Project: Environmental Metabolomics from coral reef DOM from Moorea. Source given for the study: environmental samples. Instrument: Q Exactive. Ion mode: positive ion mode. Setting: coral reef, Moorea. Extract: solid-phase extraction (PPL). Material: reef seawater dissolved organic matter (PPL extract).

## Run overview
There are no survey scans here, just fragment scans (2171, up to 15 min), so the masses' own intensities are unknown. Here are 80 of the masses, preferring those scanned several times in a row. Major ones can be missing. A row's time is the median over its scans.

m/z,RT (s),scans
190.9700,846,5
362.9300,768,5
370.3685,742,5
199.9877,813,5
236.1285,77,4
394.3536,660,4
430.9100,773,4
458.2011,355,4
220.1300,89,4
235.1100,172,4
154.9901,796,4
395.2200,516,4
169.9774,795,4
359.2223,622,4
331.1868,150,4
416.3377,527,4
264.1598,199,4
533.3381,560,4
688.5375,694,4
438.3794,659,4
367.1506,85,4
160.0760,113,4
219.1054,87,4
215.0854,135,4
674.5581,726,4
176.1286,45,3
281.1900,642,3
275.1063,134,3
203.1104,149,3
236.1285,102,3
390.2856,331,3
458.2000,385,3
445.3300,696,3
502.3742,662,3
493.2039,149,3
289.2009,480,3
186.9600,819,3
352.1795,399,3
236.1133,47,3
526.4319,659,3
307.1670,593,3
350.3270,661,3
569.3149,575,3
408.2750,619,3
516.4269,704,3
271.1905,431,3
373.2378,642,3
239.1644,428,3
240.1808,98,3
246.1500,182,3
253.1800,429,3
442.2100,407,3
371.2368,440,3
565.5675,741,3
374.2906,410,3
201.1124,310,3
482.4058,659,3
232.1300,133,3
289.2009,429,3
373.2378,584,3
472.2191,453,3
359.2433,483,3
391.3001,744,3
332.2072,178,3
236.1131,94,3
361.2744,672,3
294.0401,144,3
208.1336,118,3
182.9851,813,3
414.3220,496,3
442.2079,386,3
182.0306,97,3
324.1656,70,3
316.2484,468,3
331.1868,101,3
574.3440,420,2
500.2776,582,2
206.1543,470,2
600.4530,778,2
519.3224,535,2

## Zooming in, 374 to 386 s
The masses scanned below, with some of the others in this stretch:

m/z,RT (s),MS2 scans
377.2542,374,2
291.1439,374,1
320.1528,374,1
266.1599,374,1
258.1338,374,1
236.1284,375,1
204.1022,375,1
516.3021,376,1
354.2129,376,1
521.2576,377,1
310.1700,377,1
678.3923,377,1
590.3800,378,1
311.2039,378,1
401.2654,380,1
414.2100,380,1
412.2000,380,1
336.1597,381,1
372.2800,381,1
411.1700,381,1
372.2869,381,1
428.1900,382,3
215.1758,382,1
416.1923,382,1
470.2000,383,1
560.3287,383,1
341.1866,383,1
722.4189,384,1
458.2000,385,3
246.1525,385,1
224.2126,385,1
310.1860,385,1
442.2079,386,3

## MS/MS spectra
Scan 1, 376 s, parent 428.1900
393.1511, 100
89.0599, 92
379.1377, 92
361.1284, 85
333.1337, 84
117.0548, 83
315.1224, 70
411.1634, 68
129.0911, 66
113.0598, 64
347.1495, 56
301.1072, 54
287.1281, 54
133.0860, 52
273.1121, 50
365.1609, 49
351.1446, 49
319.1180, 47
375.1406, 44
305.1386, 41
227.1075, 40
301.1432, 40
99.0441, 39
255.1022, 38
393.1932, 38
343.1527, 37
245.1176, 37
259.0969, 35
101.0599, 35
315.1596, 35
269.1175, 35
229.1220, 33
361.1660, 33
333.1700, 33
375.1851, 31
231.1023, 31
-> Ion C20H30NO9+, likely [M+NH4]+ of C20H26O9; structure open.
Assigned peaks:
  89.0599 C4H9O2+
  99.0441 C5H7O2+
  101.0599 C5H9O2+
  113.0598 C6H9O2+
  117.0548 C5H9O3+
  129.0911 C7H13O2+
  133.0860 C6H13O3+
  227.1075 C15H15O2+
  229.1220 C15H17O2+
  231.1023 C14H15O3+
  245.1176 C15H17O3+
  269.1175 C17H17O3+
  287.1281 C17H19O4+
  301.1072 C17H17O5+
  301.1432 C18H21O4+
  305.1386 C17H21O5+
  315.1224 C18H19O5+
  315.1596 C19H23O4+
  319.1180 C17H19O6+
  333.1337 C18H21O6+
  333.1700 C19H25O5+ loss of CH5NO4
  347.1495 C19H23O6+
  351.1446 C18H23O7+ loss of C2H7NO2
  361.1284 C19H21O7+
  365.1609 C19H25O7+ loss of CH5NO2

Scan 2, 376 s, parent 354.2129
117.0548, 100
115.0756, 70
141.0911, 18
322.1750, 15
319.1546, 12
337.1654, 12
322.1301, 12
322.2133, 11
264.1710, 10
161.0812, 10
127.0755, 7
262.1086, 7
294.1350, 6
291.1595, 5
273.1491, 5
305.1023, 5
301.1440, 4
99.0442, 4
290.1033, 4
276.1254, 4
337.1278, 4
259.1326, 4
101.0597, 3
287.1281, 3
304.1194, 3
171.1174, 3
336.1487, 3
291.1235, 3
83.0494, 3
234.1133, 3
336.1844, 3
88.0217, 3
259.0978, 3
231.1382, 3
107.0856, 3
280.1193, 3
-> Ion C15H32NO8+, likely [M+NH4]+ of C15H28O8; structure open.
Assigned peaks:
  99.0442 C5H7O2+
  115.0756 C6H11O2+
  117.0548 C5H9O3+
  127.0755 C7H11O2+
  141.0911 C8H13O2+
  161.0812 C7H13O4+

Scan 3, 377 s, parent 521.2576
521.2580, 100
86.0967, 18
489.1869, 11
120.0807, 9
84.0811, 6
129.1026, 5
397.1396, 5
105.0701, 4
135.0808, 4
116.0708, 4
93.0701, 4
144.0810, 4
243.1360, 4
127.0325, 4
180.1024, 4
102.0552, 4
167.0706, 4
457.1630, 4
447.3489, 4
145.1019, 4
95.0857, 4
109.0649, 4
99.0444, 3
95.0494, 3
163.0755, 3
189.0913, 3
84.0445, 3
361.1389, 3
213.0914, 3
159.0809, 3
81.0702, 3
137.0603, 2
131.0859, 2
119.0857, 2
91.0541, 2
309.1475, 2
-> Low-mass fragments fit 167.0706 C9H11O3+, 145.1019 C11H13+, 144.0810 C10H10N+, 137.0603 C8H9O2+, 135.0808 C9H11O+, 131.0859 C10H11+, 129.1026 C6H13N2O+, 120.0807 C8H10N+, 119.0857 C9H11+, 116.0708 C5H10NO2+, 109.0649 C7H9O+, 105.0701 C8H9+, 102.0552 C4H8NO2+, 99.0444 C5H7O2+, 95.0857 C7H11+, 95.0494 C6H7O+, 93.0701 C7H9+, 91.0541 C7H7+, 86.0967 C5H12N+, 84.0811 C5H10N+, 84.0445 C4H6NO+, 81.0702 C6H9+. Formula: undetermined. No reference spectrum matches.

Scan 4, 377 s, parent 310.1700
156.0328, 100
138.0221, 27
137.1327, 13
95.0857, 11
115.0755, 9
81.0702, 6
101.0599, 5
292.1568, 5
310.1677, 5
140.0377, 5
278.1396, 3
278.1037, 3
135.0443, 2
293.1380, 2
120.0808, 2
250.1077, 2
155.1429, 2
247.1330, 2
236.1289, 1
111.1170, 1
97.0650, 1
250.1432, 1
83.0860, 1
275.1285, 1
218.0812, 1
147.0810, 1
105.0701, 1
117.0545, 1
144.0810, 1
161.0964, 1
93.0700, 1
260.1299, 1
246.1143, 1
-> Low-mass fragments fit 137.1327 C10H17+, 115.0755 C6H11O2+, 101.0599 C5H9O2+, 95.0857 C7H11+, 81.0702 C6H9+. Formula: undetermined. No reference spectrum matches. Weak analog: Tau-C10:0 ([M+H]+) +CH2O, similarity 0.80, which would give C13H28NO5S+.

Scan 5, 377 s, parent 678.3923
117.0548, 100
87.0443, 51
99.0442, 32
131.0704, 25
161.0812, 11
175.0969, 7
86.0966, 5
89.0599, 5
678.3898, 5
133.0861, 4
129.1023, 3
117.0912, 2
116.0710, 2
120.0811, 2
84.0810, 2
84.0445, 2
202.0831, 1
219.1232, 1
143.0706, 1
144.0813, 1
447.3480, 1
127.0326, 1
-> Tentatively COC(=O)CCOCCOCCOCCOCCOCCOCCOCCOCCOCCOCCOCCOCC(=O)OC or a related isomer (C29H56O16, [M+NH4]+).
Candidates for C29H56O16 [M+NH4]+, with the chance of each:
  COC(=O)CCOCCOCCOCCOCCOCCOCCOCCOCCOCCOCCOCCOCC(=O)OC 37%
  COC(=O)CCOCCOCCOCCOCCOCCOCCOCCOCCOCCOCCOCCOCCC(=O)O 25%
  CC(=O)OCCOCCOCCOCCOCCOCCOCCOCCOCCOCCOCCOCCOCCC(=O)O 7%
  COC(=O)COCCOCCOCCOCCOCCOCCOCCOCCOCCOCCOCCOCCOC(C)=O 4%
  not listed 27%
Assigned peaks:
  87.0443 C4H7O2+
  89.0599 C4H9O2+
  99.0442 C5H7O2+
  117.0548 C5H9O3+
  131.0704 C6H11O3+
  161.0812 C7H13O4+
  175.0969 C8H15O4+
  678.3898 C29H60NO16+ (precursor)

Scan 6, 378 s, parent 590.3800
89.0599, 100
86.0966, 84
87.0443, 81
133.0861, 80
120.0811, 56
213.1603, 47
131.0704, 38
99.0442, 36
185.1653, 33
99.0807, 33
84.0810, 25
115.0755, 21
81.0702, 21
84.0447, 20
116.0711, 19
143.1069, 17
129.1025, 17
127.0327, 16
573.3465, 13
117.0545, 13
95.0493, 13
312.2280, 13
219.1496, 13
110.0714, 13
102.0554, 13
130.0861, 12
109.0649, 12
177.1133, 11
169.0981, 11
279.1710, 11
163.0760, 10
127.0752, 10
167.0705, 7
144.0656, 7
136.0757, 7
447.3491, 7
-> Ranked ion formulas (unconfirmed): C32H52N3O7+, score 0.75. If C32H52N3O7+: peaks explained: 447.3491 C28H47O4+, 312.2280 C16H30N3O3+, 279.1710 C15H23N2O3+, 219.1496 C13H19N2O+, 213.1603 C11H21N2O2+, 185.1653 C10H21N2O+, 169.0981 C8H13N2O2+, 167.0705 C9H11O3+, 163.0760 C10H11O2+, 144.0656 C6H10NO3+, 143.1069 C8H15O2+, 136.0757 C8H10NO+, 131.0704 C6H11O3+, 130.0861 C6H12NO2+, 129.1025 C6H13N2O+, 127.0752 C7H11O2+, 120.0811 C8H10N+, 117.0545 C5H9O3+, 116.0711 C5H10NO2+, 115.0755 C6H11O2+, 110.0714 C5H8N3+, 109.0649 C7H9O+, 102.0554 C4H8NO2+, 99.0807 C6H11O+, 99.0442 C5H7O2+, 95.0493 C6H7O+, 87.0443 C4H7O2+, 86.0966 C5H12N+, 84.0810 C5H10N+, 84.0447 C4H6NO+, 81.0702 C6H9+. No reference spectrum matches.

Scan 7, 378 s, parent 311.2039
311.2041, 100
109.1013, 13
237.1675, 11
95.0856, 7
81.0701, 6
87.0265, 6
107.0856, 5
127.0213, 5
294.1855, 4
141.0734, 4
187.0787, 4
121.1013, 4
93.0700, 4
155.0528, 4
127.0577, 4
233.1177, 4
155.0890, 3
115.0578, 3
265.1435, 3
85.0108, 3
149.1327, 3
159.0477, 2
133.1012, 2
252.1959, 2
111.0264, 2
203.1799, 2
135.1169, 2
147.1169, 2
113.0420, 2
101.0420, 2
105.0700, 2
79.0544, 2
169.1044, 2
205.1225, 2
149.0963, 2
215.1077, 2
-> Low-mass fragments fit 149.1327 C11H17+, 149.0963 C10H13O+, 147.1169 C11H15+, 135.1169 C10H15+, 133.1012 C10H13+, 121.1013 C9H13+, 109.1013 C8H13+, 107.0856 C8H11+, 105.0700 C8H9+, 95.0856 C7H11+, 93.0700 C7H9+, 81.0701 C6H9+, 79.0544 C6H7+. Ranked ion formulas (unconfirmed): C18H31O2S+, score 0.46. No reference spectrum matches.

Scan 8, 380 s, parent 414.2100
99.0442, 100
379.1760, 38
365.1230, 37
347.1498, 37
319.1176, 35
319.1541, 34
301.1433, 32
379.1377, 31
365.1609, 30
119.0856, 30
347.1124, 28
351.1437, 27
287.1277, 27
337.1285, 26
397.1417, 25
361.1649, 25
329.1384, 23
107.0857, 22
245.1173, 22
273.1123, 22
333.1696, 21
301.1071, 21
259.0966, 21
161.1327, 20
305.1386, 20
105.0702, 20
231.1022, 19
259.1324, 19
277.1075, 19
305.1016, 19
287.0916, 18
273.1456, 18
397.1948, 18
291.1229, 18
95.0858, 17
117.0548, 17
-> Low-mass fragments fit 161.1327 C12H17+, 119.0856 C9H11+, 117.0548 C5H9O3+, 107.0857 C8H11+, 105.0702 C8H9+, 99.0442 C5H7O2+, 95.0858 C7H11+. Formula: undetermined. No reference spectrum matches.

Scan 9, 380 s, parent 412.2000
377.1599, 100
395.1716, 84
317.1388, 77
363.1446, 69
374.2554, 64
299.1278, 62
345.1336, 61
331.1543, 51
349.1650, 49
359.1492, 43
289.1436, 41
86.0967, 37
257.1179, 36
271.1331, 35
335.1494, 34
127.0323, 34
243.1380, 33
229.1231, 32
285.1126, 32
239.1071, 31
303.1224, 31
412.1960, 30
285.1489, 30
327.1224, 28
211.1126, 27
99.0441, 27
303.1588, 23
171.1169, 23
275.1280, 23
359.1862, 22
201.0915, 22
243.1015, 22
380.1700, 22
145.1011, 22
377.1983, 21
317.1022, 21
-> Low-mass fragments fit 171.1169 C13H15+, 145.1011 C11H13+, 99.0441 C5H7O2+, 86.0967 C5H12N+. Formula: undetermined. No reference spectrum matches.

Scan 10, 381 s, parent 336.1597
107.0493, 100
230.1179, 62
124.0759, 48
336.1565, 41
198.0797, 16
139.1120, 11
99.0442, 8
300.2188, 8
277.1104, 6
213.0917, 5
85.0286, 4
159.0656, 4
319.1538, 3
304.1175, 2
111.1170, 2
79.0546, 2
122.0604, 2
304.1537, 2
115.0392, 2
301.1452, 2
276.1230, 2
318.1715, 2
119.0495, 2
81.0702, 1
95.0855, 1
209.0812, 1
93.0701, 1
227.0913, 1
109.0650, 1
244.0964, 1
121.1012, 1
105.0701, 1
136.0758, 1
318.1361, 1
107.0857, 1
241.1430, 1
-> Ion formula C21H22NO3+; adduct and structure open.
Assigned peaks:
  85.0286 C4H5O2+
  99.0442 C5H7O2+
  107.0493 C7H7O+
  124.0759 C7H10NO+
  139.1120 C9H15O+
  213.0917 C14H13O2+
  230.1179 C14H16NO2+
  336.1565 C21H22NO3+ (precursor)

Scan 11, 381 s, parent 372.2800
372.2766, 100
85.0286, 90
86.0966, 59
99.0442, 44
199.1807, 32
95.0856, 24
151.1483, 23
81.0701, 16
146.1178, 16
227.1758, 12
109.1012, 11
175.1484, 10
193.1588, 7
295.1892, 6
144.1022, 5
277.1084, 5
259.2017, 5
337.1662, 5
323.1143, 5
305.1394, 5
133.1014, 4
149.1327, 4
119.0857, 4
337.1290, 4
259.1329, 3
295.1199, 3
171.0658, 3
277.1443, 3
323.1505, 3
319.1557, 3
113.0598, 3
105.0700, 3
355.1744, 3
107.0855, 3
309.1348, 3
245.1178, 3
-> Low-mass fragments fit 151.1483 C11H19+, 146.1178 C7H16NO2+, 144.1022 C7H14NO2+, 109.1012 C8H13+, 99.0442 C5H7O2+, 95.0856 C7H11+, 86.0966 C5H12N+, 85.0286 C4H5O2+, 81.0701 C6H9+. Formula: undetermined. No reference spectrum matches.

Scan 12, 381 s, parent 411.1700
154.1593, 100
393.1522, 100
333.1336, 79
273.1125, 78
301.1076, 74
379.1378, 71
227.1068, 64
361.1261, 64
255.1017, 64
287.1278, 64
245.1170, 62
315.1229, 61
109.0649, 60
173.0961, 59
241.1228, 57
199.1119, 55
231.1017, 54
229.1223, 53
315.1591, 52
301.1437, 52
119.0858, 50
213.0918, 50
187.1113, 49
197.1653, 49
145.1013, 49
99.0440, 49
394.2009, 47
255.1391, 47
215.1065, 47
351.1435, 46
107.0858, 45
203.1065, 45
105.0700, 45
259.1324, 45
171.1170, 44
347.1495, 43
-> Reads as calcium adduct ion (CaC16H34NO6Cl+).

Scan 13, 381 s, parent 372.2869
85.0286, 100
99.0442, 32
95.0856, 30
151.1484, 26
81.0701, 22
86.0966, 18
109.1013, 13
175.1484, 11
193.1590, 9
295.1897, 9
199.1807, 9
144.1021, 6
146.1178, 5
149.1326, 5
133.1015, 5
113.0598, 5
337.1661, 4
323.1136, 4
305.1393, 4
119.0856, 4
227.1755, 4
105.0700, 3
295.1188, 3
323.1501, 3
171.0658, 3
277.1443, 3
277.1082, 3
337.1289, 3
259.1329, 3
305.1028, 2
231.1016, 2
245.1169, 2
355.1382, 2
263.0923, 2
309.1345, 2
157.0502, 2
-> Low-mass fragments fit 151.1484 C11H19+, 144.1021 C7H14NO2+, 109.1013 C8H13+, 99.0442 C5H7O2+, 95.0856 C7H11+, 86.0966 C5H12N+, 85.0286 C4H5O2+, 81.0701 C6H9+. Ranked ion formulas (unconfirmed): C19H38N3O4+, score 0.10. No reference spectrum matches.

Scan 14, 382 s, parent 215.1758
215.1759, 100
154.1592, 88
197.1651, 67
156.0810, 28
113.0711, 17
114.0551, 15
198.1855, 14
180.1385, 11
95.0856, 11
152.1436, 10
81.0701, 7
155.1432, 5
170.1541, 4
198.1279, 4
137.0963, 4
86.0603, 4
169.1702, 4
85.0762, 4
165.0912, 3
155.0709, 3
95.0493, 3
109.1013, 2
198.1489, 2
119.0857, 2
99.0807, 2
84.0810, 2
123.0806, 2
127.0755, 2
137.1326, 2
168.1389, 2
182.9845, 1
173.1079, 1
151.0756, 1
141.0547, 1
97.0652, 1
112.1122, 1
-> Ion C11H23N2O2+, likely [M+H]+ of C11H22N2O2; structure open.
Assigned peaks:
  81.0701 C6H9+
  85.0762 C4H9N2+
  86.0603 C4H8NO+
  95.0856 C7H11+
  113.0711 C5H9N2O+
  114.0551 C5H8NO2+
  137.0963 C9H13O+
  152.1436 C10H18N+ loss of CH5NO2
  154.1592 C10H20N+ loss of CH3NO2
  155.1432 C10H19O+ loss of CH4N2O
  169.1702 C10H21N2+ loss of CH2O2
  170.1541 C10H20NO+ loss of CH3NO
  180.1385 C11H18NO+ loss of H2O + NH3
  197.1651 C11H21N2O+ loss of H2O
  215.1759 C11H23N2O2+ (precursor)

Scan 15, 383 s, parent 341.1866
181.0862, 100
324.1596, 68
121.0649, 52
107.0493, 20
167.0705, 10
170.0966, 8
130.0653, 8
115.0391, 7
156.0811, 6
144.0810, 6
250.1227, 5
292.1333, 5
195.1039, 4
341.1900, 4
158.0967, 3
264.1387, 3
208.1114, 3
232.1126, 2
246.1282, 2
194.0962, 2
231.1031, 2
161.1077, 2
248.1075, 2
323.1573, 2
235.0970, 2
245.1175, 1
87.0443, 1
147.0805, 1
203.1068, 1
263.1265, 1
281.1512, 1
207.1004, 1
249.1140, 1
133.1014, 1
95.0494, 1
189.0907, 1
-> Ion C20H25N2O3+, likely [M+H]+ of C20H24N2O3; structure open.
Assigned peaks:
  107.0493 C7H7O+
  115.0391 C5H7O3+
  121.0649 C8H9O+
  130.0653 C9H8N+
  144.0810 C10H10N+
  156.0811 C11H10N+
  167.0705 C9H11O3+
  170.0966 C12H12N+
  181.0862 C10H13O3+
  250.1227 C17H16NO+ loss of C3H9NO2
  292.1333 C19H18NO2+
  324.1596 C20H22NO3+ loss of NH3
  341.1900 C20H25N2O3+ (precursor)

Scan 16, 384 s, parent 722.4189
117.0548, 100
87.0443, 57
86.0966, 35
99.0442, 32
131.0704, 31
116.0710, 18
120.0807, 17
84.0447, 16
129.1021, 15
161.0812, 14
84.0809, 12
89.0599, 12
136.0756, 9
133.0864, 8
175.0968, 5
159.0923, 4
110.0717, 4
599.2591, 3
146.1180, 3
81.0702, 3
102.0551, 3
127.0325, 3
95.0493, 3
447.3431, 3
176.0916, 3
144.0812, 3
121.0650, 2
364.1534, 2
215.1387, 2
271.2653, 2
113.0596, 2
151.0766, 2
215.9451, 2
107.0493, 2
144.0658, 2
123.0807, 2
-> Best ion formula, uncertain: C31H64NO17+.
Assigned peaks:
  87.0443 C4H7O2+
  89.0599 C4H9O2+
  99.0442 C5H7O2+
  117.0548 C5H9O3+
  131.0704 C6H11O3+
  133.0864 C6H13O3+
  161.0812 C7H13O4+
  175.0968 C8H15O4+

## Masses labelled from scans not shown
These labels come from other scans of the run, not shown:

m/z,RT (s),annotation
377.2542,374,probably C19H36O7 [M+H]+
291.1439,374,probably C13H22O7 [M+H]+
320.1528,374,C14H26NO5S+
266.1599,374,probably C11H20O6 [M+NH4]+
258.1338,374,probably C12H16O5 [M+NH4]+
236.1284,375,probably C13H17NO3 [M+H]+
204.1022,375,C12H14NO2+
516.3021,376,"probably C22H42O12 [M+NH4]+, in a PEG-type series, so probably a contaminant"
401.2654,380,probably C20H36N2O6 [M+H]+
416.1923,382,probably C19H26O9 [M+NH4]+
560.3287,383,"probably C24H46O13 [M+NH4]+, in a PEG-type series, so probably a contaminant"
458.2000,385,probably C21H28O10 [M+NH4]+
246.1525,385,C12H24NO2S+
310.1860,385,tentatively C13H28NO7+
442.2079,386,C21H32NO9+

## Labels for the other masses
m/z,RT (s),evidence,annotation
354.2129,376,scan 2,probably C15H28O8 [M+NH4]+
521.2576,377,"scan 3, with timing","probably [M+Na]+ of the molecule that gives 516.3021 (C22H42O12), in a PEG-type series, so probably a contaminant"
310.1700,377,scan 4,unassigned
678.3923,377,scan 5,"tentatively COC(=O)CCOCCOCCOCCOCCOCCOCCOCCOCCOCCOCCOCCOCC(=O)OC or an isomer, C29H56O16 [M+NH4]+, usually a lab contaminant"
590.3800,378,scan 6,unassigned
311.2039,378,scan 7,unassigned
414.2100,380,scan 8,unassigned
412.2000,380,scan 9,unassigned
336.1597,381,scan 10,C21H22NO3+
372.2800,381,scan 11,unassigned
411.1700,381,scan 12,probably a calcium adduct ion
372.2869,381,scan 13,unassigned
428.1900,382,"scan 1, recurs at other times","probably C20H26O9 [M+NH4]+ (perhaps background, or a peak's tail)"
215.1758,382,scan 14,probably C11H22N2O2 [M+H]+
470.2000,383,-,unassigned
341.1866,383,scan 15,probably C20H24N2O3 [M+H]+
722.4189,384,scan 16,"tentatively C31H64NO17+, in a PEG-type series, so probably a contaminant"
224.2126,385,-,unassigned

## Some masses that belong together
- At 376 s, 2 masses probably come from one molecule, C22H42O12, in a PEG-type series, so probably a contaminant: 516.3021 [M+NH4]+ and 521.2576 [M+Na]+.